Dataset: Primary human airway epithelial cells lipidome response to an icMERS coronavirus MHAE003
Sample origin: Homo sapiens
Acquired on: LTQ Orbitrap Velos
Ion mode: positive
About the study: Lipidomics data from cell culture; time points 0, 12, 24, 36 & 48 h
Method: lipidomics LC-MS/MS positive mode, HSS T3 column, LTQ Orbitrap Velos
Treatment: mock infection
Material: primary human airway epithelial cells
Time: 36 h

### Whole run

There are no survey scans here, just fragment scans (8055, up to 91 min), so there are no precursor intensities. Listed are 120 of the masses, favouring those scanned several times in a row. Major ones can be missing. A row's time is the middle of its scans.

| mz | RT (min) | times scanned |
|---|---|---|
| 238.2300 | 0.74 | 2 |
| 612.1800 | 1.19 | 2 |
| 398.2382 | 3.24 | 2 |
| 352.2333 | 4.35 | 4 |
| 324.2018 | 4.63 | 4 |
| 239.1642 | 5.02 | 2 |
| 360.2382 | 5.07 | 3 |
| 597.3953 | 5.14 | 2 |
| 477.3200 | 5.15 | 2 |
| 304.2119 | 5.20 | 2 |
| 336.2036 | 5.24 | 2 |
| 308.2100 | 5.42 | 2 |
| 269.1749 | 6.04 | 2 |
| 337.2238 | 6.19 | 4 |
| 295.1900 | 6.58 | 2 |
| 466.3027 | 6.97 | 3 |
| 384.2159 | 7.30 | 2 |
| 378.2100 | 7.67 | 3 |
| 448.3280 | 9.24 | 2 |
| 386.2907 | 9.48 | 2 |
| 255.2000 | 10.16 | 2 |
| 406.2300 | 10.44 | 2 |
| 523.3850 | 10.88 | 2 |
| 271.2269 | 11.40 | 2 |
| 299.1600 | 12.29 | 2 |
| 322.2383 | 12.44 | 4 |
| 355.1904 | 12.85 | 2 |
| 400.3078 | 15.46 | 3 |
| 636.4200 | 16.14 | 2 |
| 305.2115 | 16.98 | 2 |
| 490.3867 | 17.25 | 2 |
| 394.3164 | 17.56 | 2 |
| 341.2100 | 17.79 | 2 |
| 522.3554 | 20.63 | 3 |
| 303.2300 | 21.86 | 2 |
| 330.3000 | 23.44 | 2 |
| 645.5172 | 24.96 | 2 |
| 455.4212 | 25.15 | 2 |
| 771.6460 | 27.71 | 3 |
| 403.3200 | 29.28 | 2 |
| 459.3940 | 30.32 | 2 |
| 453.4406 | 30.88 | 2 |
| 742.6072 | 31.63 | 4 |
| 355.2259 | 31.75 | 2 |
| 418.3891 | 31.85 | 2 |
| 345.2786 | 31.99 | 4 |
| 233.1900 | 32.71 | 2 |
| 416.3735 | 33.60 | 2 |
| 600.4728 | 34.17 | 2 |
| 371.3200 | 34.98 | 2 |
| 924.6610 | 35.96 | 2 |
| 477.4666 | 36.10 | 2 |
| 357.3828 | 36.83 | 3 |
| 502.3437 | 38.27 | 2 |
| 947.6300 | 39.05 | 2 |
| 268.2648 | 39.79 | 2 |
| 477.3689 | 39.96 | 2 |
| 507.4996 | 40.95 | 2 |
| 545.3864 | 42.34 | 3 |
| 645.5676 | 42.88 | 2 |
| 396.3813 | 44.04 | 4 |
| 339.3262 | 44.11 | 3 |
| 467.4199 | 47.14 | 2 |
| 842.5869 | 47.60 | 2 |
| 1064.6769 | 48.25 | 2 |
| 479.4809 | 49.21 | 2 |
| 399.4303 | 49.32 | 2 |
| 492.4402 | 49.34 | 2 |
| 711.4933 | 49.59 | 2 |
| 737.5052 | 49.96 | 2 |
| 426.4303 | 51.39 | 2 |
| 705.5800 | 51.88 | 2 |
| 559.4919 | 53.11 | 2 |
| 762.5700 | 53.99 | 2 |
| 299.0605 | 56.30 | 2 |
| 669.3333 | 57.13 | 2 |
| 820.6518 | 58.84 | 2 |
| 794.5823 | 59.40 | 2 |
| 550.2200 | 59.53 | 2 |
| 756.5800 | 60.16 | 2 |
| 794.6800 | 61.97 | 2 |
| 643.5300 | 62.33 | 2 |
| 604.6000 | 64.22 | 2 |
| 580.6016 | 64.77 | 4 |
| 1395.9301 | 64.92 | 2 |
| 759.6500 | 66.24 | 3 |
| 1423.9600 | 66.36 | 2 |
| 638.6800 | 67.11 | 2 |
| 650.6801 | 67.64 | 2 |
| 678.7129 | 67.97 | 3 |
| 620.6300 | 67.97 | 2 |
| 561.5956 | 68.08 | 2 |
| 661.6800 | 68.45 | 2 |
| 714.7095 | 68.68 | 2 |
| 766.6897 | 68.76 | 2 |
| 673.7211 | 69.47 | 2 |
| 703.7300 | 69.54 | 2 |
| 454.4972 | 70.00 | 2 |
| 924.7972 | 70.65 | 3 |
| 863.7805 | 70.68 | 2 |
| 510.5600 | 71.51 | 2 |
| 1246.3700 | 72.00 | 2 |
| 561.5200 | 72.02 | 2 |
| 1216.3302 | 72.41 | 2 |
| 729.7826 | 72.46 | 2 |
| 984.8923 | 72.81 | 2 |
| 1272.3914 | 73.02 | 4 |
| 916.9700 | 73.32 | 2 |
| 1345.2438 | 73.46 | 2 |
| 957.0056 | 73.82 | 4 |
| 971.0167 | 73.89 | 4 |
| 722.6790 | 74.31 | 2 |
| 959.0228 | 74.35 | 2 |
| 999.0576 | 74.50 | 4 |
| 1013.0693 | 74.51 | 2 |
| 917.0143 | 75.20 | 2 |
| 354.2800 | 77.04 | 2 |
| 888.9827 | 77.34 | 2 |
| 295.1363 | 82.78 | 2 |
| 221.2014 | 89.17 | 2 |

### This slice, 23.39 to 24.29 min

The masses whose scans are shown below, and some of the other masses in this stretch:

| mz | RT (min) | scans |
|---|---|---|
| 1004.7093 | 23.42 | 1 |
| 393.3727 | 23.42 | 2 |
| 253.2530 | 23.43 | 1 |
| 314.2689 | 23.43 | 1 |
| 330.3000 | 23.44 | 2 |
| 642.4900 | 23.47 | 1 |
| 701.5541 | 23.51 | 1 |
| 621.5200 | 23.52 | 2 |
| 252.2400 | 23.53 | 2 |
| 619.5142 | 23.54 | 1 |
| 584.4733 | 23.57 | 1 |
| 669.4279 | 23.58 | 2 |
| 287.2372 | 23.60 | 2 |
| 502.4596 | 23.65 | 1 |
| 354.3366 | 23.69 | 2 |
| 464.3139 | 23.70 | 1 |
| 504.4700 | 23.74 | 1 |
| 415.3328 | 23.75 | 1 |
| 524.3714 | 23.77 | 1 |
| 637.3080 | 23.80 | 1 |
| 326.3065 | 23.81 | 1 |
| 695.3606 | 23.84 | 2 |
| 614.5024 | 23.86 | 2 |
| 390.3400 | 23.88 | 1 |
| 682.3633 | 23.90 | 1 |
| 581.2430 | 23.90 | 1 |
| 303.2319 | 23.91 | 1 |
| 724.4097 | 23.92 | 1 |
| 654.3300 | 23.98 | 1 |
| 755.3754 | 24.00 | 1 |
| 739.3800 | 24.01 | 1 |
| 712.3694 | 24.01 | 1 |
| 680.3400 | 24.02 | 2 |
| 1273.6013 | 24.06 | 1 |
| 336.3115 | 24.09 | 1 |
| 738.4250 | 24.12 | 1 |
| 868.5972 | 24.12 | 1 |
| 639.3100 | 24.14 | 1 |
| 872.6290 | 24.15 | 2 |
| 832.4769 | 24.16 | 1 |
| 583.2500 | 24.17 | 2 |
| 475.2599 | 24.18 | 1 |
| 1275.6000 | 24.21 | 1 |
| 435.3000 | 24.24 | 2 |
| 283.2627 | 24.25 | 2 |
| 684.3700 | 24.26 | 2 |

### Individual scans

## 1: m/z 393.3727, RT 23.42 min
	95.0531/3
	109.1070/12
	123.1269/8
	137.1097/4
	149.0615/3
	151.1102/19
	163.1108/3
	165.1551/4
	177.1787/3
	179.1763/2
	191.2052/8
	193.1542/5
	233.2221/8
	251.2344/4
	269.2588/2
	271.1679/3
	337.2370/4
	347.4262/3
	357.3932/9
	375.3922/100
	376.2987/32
Ion formula probably C26H49O2+. This scan alone may not settle the call. Some main peaks are unassigned, so the spectrum may be mixed.

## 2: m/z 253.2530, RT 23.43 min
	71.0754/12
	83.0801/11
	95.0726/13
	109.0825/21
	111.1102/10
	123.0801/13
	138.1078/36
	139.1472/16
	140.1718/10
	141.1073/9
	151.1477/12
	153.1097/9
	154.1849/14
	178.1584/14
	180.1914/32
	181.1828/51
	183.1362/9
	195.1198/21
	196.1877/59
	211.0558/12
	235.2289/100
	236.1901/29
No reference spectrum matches. Formula: undetermined. Low-mass fragments fit 151.1477 C11H19+, 139.1472 C10H19+.

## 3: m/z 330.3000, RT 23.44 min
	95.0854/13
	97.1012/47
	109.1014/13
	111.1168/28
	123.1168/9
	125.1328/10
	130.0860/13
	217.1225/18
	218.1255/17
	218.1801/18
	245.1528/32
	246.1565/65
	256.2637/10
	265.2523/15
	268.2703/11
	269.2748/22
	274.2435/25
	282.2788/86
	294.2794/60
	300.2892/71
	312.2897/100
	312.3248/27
C19H40NO3+; most likely C19H39NO3 as [M+H]+. No structure assigned. Confidence 0.83.
Peaks: 312.2897: C19H38NO2+; 300.2892: C18H38NO2+; 294.2794: C19H36NO+; 282.2788: C18H36NO+; 265.2523: C18H33O+; 256.2637: C16H34NO+; 130.0860: C6H12NO2+; 125.1328: C9H17+; 123.1168: C9H15+; 111.1168: C8H15+; 109.1014: C8H13+; 97.1012: C7H13+; 95.0854: C7H11+

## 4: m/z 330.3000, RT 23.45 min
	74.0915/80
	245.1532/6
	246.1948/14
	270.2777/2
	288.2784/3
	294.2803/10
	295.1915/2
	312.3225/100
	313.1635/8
Ion formula probably C19H40NO3+. Some main peaks are unassigned, so the spectrum may be mixed.

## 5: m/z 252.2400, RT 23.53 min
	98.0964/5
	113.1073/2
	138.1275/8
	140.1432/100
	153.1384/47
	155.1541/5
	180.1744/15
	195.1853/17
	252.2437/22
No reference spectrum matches. Formula: undetermined.

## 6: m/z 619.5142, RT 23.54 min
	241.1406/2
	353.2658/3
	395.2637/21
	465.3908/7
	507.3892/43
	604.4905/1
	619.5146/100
Likely inorganic or metal-containing ion. This scan alone may not settle the call. Confidence 0.78.

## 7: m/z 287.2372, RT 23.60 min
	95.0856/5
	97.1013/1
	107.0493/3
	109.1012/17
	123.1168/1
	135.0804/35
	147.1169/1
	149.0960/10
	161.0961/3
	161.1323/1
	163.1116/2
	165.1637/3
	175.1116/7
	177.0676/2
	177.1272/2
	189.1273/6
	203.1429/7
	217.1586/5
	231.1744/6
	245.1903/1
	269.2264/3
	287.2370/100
C20H31O+; most likely C20H30O as [M+H]+. No structure assigned. Confidence 0.85.
Peaks: 287.2370: precursor; 269.2264: C20H29+; 231.1744: C16H23O+; 217.1586: C15H21O+; 203.1429: C14H19O+; 189.1273: C13H17O+; 177.1272: C12H17O+; 175.1116: C12H15O+; 165.1637: C12H21+; 163.1116: C11H15O+; 161.0961: C11H13O+; 149.0960: C10H13O+; 135.0804: C9H11O+; 109.1012: C8H13+; 107.0493: C7H7O+; 95.0856: C7H11+

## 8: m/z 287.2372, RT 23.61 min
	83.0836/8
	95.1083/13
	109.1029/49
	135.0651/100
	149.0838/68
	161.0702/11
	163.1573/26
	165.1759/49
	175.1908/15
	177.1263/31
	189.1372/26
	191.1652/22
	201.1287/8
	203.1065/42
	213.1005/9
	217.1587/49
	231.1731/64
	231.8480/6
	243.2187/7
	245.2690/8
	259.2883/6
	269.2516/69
Composition C20H31O+; not identified further. This scan alone may not settle the call. Some main peaks are unassigned, so the spectrum may be mixed.

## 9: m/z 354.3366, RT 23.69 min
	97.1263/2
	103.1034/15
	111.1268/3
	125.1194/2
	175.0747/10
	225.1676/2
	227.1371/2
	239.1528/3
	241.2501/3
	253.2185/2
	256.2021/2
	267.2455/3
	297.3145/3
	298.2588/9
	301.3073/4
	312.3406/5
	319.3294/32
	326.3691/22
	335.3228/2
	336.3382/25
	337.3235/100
Ion formula probably C22H44NO2+. This scan alone may not settle the call. Some main peaks are unassigned, so the spectrum may be mixed.

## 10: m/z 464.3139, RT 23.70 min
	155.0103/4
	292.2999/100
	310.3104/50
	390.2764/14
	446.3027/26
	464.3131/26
[M+H]+ of LPE O-18:2, C23H46NO6P. Confidence 0.95.
Peaks: 464.3131: precursor; 446.3027: C23H45NO5P+; 390.2764: C20H41NO4P+; 310.3104: C20H40NO+; 292.2999: C20H38N+

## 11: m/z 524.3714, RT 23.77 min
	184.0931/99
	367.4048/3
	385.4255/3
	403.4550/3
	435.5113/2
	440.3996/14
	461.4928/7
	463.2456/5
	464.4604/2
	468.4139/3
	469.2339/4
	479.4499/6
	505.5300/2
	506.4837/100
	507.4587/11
Ion formula probably C26H55NO7P+. This scan alone may not settle the call. Some main peaks are unassigned, so the spectrum may be mixed.

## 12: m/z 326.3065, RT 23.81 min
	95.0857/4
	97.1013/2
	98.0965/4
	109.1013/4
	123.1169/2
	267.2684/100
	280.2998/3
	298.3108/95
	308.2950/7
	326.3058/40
C20H40NO2+; most likely C20H39NO2 as [M+H]+. No structure assigned. Confidence 0.73.
Peaks: 326.3058: precursor; 308.2950: C20H38NO+; 298.3108: C19H40NO+; 267.2684: C18H35O+; 98.0965: C6H12N+; 95.0857: C7H11+
Candidates for C20H39NO2 [M+H]+, with the chance of each: N-(2-oxoethyl)octadecanamide, CCCCCCCCCCCCCCCCCC(=O)NCC=O, p=0.13; not listed, p=0.87

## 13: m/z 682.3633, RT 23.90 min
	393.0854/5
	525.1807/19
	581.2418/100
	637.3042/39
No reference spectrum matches. Formula candidates: C31H56NO15+, score 0.43. Mass differences fit C2H7N to 637.3042.

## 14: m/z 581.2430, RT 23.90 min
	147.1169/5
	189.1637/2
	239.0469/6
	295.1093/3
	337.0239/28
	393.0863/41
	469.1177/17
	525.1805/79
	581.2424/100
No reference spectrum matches. Formula: undetermined. Mass differences fit C4H8 to 525.1805. Low-mass fragments fit 147.1169 C11H15+.

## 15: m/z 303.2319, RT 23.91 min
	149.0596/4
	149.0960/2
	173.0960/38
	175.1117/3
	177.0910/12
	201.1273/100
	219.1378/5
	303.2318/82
Composition C20H31O2+; not identified further. Confidence 0.99.
Peaks: 303.2318: precursor; 219.1378: C14H19O2+; 201.1273: C14H17O+; 177.0910: C11H13O2+; 173.0960: C12H13O+; 149.0596: C9H9O2+

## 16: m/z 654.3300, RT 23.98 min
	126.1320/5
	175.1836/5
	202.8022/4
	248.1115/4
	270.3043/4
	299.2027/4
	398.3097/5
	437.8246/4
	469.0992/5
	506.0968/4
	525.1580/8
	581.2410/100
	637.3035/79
C33H54NO8P2+; most likely C33H50O8P2 as [M+NH4]+. No structure assigned. This scan alone may not settle the call. Confidence 0.71.
Peaks: 637.3035: C33H51O8P2+; 581.2410: C29H43O8P2+
Candidates for C33H50O8P2 [M+NH4]+, with the chance of each: CC(C)(C)c1ccc(OP2(=O)OCC3(CO2)COP(=O)(Oc2ccc(C(C)(C)C)cc2C(C)(C)C)OC3)c(C(C)(C)C)c1, p=0.25; not listed, p=0.75

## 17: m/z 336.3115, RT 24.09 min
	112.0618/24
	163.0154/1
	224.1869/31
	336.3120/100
[M+H]+ of C19H37N5; best candidate, uncertain: CC(C)(C)CC(C)(C)Nc1ncnc(NC(C)(C)CC(C)(C)C)n1. Confidence 0.51. Class: Triazines.
Peaks: 336.3120: precursor; 224.1869: C11H22N5+
Candidates for C19H37N5 [M+H]+, with the chance of each: CC(C)(C)CC(C)(C)Nc1ncnc(NC(C)(C)CC(C)(C)C)n1, p=0.51; 2-N,4-N-bis(2-ethylhexyl)-1,3,5-triazine-2,4-diamine, CCCCC(CC)CNc1ncnc(NCC(CC)CCCC)n1, p=0.06; CCC(C)(C)C(C)(C)Nc1ncnc(NC(C)(C)C(C)(C)CC)n1, p=0.03; not listed, p=0.40

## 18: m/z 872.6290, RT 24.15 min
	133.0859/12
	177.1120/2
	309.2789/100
C44H90NO15+; most likely C44H86O15 as [M+NH4]+. No structure assigned. Confidence 0.91.
Peaks: 309.2789: C20H37O2+; 133.0859: C6H13O3+
Candidates for C44H86O15 [M+NH4]+, with the chance of each: CCCCCCCCC=CCCCCCCCC(=O)OCCOCCOCCOCCOCCOCCOCCOCCOCCOCCOCCOCCOCCO (in silico), p=0.20; not listed, p=0.80

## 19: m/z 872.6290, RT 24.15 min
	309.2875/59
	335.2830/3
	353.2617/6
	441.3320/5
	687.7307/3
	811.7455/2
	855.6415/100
Composition C44H90NO15+; not identified further. This scan alone may not settle the call. Some main peaks are unassigned, so the spectrum may be mixed.

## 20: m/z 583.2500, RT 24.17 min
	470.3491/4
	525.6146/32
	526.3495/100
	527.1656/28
Ion formula probably C30H40NaO10+. Some main peaks are unassigned, so the spectrum may be mixed.

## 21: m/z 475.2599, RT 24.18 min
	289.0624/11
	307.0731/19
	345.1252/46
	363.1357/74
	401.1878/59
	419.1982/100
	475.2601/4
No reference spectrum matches. Formula candidates: C27H40O5P+, score 0.48; C29H35N2O4+, score 0.17. Mass differences fit C4H8 to 419.1982.

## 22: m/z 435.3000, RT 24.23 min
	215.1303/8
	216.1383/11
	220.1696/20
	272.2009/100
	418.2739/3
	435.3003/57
C28H39N2O2+; most likely C28H38N2O2 as [M+H]+. No structure assigned. Confidence 0.89.
Peaks: 435.3003: precursor; 272.2009: C18H26NO+; 220.1696: C14H22NO+; 216.1383: C14H18NO+

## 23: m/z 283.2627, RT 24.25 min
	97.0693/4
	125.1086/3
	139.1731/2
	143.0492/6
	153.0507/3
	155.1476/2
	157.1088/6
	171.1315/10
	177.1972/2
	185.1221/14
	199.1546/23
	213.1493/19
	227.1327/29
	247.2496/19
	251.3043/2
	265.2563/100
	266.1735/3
Ion formula probably C18H35O2+. Some main peaks are unassigned, so the spectrum may be mixed.

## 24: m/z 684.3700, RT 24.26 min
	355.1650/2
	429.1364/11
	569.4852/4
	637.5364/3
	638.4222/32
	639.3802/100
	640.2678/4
Likely siloxane background ion. This scan alone may not settle the call. Confidence 0.93.

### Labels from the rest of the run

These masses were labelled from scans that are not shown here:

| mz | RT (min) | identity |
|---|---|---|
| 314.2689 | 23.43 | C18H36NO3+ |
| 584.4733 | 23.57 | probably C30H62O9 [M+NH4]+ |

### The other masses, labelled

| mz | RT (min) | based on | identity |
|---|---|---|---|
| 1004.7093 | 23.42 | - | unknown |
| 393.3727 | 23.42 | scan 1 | tentatively C26H49O2+ (the spectrum may be mixed) |
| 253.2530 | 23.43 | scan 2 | unknown |
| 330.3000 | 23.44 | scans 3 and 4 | probably C19H39NO3 [M+H]+ |
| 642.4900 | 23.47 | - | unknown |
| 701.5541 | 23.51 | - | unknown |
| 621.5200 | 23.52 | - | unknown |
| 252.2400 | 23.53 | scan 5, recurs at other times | unknown (perhaps background, or a peak's tail) |
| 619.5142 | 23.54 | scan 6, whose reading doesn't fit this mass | unknown |
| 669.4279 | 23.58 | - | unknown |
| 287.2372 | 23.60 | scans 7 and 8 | probably C20H30O [M+H]+ |
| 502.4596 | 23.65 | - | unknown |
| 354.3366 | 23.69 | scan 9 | tentatively C22H44NO2+ (the spectrum may be mixed) |
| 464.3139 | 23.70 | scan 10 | LPE O-18:2, C23H46NO6P [M+H]+ |
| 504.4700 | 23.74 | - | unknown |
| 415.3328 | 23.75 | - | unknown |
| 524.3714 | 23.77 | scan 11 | tentatively C26H55NO7P+ (the spectrum may be mixed) |
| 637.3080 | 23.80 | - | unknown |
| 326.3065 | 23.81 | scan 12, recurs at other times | probably C20H39NO2 [M+H]+ (perhaps background, or a peak's tail) |
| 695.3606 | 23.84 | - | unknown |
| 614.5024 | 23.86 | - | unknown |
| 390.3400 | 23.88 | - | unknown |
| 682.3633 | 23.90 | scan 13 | unknown |
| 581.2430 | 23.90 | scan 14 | unknown |
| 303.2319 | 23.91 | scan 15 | C20H31O2+ |
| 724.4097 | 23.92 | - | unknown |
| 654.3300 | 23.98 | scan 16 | probably C33H50O8P2 [M+NH4]+ |
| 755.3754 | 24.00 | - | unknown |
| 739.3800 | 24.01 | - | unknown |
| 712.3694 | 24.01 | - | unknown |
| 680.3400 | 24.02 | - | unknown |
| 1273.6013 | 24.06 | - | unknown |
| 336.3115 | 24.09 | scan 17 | tentatively CC(C)(C)CC(C)(C)Nc1ncnc(NC(C)(C)CC(C)(C)C)n1, C19H37N5 [M+H]+, usually a lab contaminant |
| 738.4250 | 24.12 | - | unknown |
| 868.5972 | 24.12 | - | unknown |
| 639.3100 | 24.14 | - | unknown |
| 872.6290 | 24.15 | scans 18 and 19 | probably C44H86O15 [M+NH4]+ |
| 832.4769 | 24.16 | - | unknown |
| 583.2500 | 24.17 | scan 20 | tentatively C30H40NaO10+ (the spectrum may be mixed) |
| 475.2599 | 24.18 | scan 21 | unknown |
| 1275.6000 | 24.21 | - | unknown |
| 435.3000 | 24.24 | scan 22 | probably C28H38N2O2 [M+H]+ |
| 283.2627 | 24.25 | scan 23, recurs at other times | tentatively C18H35O2+ (the spectrum may be mixed) (perhaps background, or a peak's tail) |
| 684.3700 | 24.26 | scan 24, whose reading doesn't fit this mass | unknown |